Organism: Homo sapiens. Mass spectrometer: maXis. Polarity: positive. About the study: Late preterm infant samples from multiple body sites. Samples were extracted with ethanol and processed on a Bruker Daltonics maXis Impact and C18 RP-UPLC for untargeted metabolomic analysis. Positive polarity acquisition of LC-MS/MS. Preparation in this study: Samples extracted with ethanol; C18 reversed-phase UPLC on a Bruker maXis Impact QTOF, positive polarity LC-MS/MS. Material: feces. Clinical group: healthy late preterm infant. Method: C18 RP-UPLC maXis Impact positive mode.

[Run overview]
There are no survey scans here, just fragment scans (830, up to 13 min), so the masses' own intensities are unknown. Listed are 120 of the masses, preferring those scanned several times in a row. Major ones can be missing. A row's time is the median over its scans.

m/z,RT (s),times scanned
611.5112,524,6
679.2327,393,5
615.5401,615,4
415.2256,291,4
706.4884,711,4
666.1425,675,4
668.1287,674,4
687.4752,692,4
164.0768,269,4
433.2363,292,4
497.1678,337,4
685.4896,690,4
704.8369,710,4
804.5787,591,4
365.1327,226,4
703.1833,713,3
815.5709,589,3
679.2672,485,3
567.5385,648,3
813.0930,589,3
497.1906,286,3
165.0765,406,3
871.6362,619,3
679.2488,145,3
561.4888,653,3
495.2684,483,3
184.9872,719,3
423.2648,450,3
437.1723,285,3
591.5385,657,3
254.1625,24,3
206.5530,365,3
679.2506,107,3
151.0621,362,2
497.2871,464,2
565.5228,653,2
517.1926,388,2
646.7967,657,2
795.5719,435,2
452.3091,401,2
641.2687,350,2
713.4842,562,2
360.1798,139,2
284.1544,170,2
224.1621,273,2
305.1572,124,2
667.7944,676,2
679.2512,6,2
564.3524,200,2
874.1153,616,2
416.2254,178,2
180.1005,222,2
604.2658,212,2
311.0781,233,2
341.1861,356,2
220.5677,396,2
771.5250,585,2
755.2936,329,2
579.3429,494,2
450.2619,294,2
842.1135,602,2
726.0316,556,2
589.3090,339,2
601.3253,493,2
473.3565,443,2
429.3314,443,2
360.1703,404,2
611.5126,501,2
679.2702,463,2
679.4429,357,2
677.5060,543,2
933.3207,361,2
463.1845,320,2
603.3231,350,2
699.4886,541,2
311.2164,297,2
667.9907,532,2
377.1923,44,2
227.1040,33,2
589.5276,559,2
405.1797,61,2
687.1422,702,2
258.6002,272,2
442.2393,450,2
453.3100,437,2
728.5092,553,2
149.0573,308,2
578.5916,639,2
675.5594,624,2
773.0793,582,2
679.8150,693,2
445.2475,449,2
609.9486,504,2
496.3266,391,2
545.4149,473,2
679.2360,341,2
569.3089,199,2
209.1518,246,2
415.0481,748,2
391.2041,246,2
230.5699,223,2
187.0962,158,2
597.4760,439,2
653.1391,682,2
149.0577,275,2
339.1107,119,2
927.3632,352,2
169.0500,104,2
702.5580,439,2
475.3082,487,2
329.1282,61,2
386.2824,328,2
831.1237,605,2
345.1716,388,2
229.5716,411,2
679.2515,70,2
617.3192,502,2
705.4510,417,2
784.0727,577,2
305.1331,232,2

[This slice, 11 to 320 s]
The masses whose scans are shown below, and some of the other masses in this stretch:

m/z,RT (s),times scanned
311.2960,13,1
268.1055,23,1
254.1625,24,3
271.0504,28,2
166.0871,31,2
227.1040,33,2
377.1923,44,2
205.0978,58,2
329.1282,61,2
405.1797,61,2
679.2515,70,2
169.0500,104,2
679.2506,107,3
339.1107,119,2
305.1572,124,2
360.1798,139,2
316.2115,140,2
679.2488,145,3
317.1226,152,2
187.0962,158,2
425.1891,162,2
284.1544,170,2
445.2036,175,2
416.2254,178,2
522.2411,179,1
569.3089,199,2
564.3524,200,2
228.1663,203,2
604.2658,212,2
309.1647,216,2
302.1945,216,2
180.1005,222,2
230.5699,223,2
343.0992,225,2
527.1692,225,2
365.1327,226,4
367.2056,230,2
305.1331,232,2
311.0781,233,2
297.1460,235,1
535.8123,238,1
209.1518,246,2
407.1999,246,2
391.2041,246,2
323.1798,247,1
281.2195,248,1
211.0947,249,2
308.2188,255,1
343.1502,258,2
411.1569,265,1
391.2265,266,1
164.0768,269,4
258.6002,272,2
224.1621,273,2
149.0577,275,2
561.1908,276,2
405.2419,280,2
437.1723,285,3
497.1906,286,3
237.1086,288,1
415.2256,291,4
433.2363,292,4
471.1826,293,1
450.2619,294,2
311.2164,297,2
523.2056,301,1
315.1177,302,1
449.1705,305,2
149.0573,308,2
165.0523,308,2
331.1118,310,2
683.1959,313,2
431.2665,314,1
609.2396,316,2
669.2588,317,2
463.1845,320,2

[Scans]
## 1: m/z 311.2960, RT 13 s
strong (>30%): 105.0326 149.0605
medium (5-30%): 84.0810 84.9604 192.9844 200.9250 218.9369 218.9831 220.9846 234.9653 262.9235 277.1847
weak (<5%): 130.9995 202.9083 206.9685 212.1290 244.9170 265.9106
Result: By mass alone: 84.0810 C5H10N+. Formula candidates: C20H39O2+ 0.23. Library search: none.

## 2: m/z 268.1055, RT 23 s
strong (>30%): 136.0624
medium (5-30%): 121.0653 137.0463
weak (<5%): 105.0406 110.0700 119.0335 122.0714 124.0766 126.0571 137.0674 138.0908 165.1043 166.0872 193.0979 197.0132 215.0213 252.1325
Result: Best structure, with high confidence: Adenosine, Nc1ncnc2c1ncn2C1OC(CO)C(O)C1O (C10H13N5O4, [M+H]+). (p = 0.91). Class: Purine nucleosides.
Chance of each structure for C10H13N5O4 [M+H]+: Adenosine, Nc1ncnc2c1ncn2C1OC(CO)C(O)C1O 91%; other 9%
Peaks: 136.0624: C5H6N5+ protonated adenine; 137.0463: C5H5N4O+

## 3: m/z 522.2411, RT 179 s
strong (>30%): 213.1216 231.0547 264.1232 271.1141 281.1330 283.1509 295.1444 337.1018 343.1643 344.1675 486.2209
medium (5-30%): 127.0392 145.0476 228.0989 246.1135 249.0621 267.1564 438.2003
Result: Mass differences fit 2 H2O to 486.2209. No confident formula. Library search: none.

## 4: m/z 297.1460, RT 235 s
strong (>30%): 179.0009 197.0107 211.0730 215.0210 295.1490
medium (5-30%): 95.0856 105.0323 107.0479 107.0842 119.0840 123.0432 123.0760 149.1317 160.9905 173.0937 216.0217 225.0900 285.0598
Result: The ion is C19H21O3+. This scan alone may not settle the call. Some main peaks are unassigned, so the spectrum may be mixed.

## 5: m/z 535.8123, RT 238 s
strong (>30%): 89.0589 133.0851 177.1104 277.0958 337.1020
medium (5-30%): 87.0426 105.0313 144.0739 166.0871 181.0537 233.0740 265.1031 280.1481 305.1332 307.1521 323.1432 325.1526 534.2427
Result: By mass alone: 89.0589 C4H9O2+, 87.0426 C4H7O2+. No confident formula. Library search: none.

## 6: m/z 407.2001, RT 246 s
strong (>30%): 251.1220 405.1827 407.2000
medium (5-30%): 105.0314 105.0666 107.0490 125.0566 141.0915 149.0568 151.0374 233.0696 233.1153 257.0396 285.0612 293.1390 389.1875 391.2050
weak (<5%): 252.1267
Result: Tentative composition C20H32NaO7+.

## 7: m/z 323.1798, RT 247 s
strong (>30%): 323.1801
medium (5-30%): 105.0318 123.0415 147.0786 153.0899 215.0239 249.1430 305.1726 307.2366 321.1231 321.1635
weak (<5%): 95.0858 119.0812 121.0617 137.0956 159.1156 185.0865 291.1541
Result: Ion C16H28NaO5+, likely [M+Na]+ of C16H28O5; structure open. This scan alone may not settle the call. (p = 0.85).
Peaks: 95.0858: C7H11+; 121.0617: C6H10NaO+; 123.0415: C5H8NaO2+; 291.1541: C15H24NaO4+; 305.1726: C16H26NaO4+; 323.1801: C16H28NaO5+ (precursor)

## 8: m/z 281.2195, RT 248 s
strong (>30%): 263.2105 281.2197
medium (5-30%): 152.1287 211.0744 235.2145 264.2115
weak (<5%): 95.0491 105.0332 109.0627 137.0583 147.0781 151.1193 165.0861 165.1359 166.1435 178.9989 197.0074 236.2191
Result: Tentative composition C16H29N2O2+. (p = 0.50).
Peaks: 235.2145: C15H27N2+; 263.2105: C16H27N2O+; 281.2197: C16H29N2O2+ (precursor)

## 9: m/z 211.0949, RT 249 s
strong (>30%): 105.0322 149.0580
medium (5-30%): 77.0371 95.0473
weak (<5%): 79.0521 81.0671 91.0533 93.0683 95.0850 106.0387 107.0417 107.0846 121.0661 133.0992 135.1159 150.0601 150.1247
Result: Likely 2-(2-Hydroxyethoxy)ethyl benzoate, O=C(OCCOCCO)c1ccccc1 (C11H14O4, [M+H]+). (p = 0.73). Class: Benzene and substituted derivatives.
Chance of each structure for C11H14O4 [M+H]+: 2-(2-Hydroxyethoxy)ethyl benzoate, O=C(OCCOCCO)c1ccccc1 73%; other 27%
Peaks: 77.0371: C6H5+ phenyl; 95.0473: C6H7O+; 105.0322: C7H5O+ benzoyl; 149.0580: C9H9O2+ (*CCOC(=O)c1ccccc1)

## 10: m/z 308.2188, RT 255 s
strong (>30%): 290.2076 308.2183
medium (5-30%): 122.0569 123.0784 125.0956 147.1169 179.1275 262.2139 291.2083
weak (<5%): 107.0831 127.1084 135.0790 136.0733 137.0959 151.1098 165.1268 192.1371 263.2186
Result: The ion is C18H30NO3+. This scan alone may not settle the call.

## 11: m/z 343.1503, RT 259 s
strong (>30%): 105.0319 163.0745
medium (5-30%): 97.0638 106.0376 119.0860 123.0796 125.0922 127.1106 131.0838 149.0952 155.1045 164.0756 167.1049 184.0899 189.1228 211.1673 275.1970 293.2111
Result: [M+H]+ of C20H22O5; probably Di(propylene glycol) dibenzoate, CC(COCC(C)OC(=O)c1ccccc1)OC(=O)c1ccccc1 or a near isomer. This scan alone may not settle the call. (p = 0.76).
Chance of each structure for C20H22O5 [M+H]+: Di(propylene glycol) dibenzoate, CC(COCC(C)OC(=O)c1ccccc1)OC(=O)c1ccccc1 37%; 3-(3-benzoyloxypropoxy)propyl benzoate, O=C(OCCCOCCCOC(=O)c1ccccc1)c1ccccc1 15%; 2-(2-benzoyloxypropoxy)propyl benzoate, CC(COC(=O)c1ccccc1)OCC(C)OC(=O)c1ccccc1 14%; 2-(1-benzoyloxypropan-2-yloxy)propyl benzoate, CC(COC(=O)c1ccccc1)OC(C)COC(=O)c1ccccc1 4%; other 30%
Peaks: 97.0638: C6H9O+; 105.0319: C7H5O+; 119.0860: C9H11+; 123.0796: C8H11O+; 127.1106: C8H15O+; 131.0838: C10H11+; 149.0952: C10H13O+; 163.0745: C10H11O2+; 167.1049: C10H15O2+

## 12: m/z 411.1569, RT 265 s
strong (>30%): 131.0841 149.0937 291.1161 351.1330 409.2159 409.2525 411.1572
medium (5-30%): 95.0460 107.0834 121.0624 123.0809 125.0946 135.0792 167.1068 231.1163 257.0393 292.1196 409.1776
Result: Mass differences fit C2H4O2 to 351.1330. No confident formula. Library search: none.

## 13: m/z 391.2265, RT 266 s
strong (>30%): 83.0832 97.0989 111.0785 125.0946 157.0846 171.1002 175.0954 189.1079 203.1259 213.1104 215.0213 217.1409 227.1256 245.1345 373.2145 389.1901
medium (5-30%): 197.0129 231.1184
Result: [M+H]+ of C20H32F2O5; probably Lubiprostone, CCCCC(F)(F)C1(O)CCC2C(CC(=O)C2CCCCCCC(=O)O)O1 or a near isomer. This scan alone may not settle the call. (p = 0.82).
Chance of each structure for C20H32F2O5 [M+H]+: Lubiprostone, CCCCC(F)(F)C1(O)CCC2C(CC(=O)C2CCCCCCC(=O)O)O1 11%; other 89%
Peaks: 111.0785: C7H11O+; 125.0946: C8H13O+; 157.0846: C8H13O3+; 171.1002: C9H15O3+; 175.0954: C8H15O4+; 231.1184: C12H17F2O2+; 245.1345: C13H19F2O2+; 373.2145: C20H31F2O4+

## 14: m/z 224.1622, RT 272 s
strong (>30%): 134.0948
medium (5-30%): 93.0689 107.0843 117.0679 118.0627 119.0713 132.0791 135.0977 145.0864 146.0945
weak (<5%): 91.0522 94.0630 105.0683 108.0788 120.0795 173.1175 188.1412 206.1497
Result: Ion C13H22NO2+, likely [M+H]+ of C13H21NO2; structure open. (p = 0.91).
Peaks: 93.0689: C7H9+; 105.0683: C8H9+; 107.0843: C8H11+; 134.0948: C9H12N+; 146.0945: C10H12N+; 188.1412: C13H18N+

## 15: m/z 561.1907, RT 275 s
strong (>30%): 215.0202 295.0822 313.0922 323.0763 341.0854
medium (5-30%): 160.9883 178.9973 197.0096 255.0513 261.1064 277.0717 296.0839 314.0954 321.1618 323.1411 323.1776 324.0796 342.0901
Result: Formula candidates: C27H33N2O9S+ 0.21; C30H29N2O9+ 0.14. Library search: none.

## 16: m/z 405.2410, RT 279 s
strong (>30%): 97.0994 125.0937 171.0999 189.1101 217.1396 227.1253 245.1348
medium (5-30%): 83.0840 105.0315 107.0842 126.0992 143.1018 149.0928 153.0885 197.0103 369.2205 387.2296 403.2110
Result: Mass differences fit H2O to 387.2296, 2 H2O to 369.2205. By mass alone: 97.0994 C7H13+, 83.0840 C6H11+. No confident formula. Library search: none.

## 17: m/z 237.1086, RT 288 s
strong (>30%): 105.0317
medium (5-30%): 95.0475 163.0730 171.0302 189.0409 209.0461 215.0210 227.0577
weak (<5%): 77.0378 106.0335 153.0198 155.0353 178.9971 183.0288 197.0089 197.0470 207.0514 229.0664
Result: Formula candidates: C8H17N2O6+ 0.10. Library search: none.

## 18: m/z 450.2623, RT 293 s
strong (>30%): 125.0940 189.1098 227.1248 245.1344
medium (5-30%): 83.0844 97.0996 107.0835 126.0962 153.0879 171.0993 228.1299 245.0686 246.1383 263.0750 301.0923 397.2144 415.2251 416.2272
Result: Mass differences fit H2O + NH3 to 415.2251. By mass alone: 97.0996 C7H13+, 83.0844 C6H11+. No confident formula. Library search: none.

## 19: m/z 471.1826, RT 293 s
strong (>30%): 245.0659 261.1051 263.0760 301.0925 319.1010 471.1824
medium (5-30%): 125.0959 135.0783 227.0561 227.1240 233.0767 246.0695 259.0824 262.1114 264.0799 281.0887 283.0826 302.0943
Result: No confident formula. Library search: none.

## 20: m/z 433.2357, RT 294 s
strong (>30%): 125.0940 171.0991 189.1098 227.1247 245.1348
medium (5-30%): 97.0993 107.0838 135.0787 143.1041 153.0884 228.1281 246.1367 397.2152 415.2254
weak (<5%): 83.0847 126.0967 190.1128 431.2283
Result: Mass differences fit H2O to 415.2254, 2 H2O to 397.2152. By mass alone: 97.0993 C7H13+. No confident formula. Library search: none.

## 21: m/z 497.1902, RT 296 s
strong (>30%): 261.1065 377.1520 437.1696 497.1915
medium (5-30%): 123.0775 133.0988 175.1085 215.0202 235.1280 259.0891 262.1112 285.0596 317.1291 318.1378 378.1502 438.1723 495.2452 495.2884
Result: Likely metal adduct ion. (p = 0.51)

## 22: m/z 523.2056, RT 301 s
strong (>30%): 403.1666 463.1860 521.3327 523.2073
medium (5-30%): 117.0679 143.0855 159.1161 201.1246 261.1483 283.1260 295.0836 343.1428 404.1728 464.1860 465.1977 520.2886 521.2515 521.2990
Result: Mass differences fit C2H4O2 to 463.1860, C6H12O6 to 343.1428. No confident formula. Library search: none.

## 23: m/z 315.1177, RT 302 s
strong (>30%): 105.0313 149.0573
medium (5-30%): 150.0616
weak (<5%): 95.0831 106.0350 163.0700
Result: Formula candidates: C13H19N2O7+ 0.20; C11H20N2NaO7+ 0.16. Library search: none.

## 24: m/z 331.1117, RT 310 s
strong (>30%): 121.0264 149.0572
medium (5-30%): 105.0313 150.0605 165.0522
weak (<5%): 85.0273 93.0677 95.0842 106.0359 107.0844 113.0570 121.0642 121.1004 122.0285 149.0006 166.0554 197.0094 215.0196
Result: Ion C16H20NaO6+, likely [M+Na]+ of C16H20O6; structure open. This scan alone may not settle the call. (p = 0.74).
Chance of each structure for C16H20O6 [M+Na]+: 2-[2-(2-prop-2-enoyloxyethoxy)ethoxy]ethyl benzoate, C=CC(=O)OCCOCCOCCOC(=O)c1ccccc1 7%; CCOC(=O)CC1(C2(c3ccccc3)OCCO2)OCCO1 6%; other 87%
Peaks: 105.0313: C5H6NaO+; 121.0264: C5H6NaO2+; 149.0572: C7H10NaO2+; 165.0522: C7H10NaO3+

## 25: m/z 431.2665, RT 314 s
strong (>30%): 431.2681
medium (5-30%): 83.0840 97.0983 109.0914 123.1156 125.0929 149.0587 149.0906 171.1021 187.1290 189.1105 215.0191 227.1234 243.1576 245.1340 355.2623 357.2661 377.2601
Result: Mass differences fit C2H2O3 to 357.2661. By mass alone: 149.0906 C5H13N2O3+, 83.0840 C6H11+. No confident formula. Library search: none.

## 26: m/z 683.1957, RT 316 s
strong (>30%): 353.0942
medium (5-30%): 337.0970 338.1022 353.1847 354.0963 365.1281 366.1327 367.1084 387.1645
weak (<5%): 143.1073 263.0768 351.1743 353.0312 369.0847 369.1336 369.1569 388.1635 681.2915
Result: Formula candidates: C34H35O15+ 0.25. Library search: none.

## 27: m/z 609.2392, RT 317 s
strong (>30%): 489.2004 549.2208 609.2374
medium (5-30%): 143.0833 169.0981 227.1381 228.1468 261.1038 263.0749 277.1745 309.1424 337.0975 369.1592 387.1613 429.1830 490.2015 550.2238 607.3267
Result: Tentative composition C31H38NaO11+. This scan alone may not settle the call.

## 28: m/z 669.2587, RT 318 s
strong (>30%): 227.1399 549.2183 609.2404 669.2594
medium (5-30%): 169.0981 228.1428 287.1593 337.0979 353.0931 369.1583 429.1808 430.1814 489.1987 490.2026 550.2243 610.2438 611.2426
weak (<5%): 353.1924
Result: Mass differences fit C2H4O2 to 609.2404, C6H12O6 to 489.1987. No confident formula. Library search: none.

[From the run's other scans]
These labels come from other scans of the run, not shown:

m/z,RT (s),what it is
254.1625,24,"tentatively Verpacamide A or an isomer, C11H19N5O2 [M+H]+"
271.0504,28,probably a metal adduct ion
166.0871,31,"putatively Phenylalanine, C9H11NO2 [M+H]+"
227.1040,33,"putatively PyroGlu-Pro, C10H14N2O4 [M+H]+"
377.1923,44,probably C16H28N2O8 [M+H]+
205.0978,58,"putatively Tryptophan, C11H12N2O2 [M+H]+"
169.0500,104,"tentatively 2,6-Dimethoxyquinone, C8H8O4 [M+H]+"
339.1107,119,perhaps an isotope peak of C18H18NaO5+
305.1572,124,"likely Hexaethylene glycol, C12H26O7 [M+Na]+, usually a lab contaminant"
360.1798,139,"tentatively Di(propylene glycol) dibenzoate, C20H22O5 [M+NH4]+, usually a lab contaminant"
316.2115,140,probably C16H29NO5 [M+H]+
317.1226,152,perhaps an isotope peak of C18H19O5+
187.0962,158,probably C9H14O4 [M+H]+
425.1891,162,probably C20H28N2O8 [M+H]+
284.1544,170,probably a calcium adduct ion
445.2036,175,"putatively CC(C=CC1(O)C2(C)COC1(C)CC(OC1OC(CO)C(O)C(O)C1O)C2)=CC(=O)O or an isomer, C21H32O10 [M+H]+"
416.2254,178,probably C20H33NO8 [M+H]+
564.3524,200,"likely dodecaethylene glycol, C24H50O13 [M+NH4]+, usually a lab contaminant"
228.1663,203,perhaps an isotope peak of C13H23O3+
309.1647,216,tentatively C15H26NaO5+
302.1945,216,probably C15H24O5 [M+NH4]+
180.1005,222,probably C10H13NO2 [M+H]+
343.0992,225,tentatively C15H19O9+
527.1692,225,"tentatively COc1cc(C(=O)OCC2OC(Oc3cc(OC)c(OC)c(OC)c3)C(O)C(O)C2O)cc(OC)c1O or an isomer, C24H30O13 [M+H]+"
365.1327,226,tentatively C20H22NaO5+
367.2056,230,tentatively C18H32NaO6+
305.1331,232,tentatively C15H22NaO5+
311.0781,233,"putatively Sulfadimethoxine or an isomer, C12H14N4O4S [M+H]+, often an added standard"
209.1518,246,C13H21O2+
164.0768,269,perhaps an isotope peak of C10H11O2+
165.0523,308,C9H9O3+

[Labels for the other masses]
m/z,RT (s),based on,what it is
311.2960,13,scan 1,not assigned
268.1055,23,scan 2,"Adenosine, C10H13N5O4 [M+H]+"
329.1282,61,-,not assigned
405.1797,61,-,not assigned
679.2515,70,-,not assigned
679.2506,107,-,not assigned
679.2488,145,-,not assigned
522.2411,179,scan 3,not assigned
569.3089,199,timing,"probably [M+Na]+ of the molecule that gives 564.3524 (likely dodecaethylene glycol), usually a lab contaminant"
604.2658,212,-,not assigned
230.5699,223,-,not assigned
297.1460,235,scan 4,probably C19H21O3+ (the spectrum may be mixed)
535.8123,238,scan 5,not assigned
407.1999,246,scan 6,tentatively C20H32NaO7+
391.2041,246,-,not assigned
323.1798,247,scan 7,probably C16H28O5 [M+Na]+
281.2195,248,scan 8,tentatively C16H29N2O2+
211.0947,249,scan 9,"likely 2-(2-Hydroxyethoxy)ethyl benzoate, C11H14O4 [M+H]+, usually a lab contaminant"
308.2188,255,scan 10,probably C18H30NO3+
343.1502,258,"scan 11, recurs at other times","likely Di(propylene glycol) dibenzoate or an isomer, C20H22O5 [M+H]+, usually a lab contaminant (perhaps background, or a peak's tail)"
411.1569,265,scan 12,not assigned
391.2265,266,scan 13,"likely Lubiprostone or an isomer, C20H32F2O5 [M+H]+"
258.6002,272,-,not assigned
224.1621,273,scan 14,probably C13H21NO2 [M+H]+
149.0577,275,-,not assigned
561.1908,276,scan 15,not assigned
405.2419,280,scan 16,not assigned
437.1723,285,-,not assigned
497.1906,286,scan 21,probably a metal adduct ion
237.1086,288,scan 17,not assigned
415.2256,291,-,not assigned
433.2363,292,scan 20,not assigned
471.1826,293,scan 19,not assigned
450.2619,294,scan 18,not assigned
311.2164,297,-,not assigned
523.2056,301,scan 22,not assigned
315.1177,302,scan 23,not assigned
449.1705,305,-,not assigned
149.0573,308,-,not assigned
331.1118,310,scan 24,probably C16H20O6 [M+Na]+
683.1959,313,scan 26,not assigned
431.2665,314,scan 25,not assigned
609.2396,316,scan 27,tentatively C31H38NaO11+
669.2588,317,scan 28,not assigned
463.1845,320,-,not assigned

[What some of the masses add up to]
- At 200 s, 2 masses probably come from one molecule, likely dodecaethylene glycol (C24H50O13), usually a lab contaminant: 564.3524 [M+NH4]+ and 569.3089 [M+Na]+.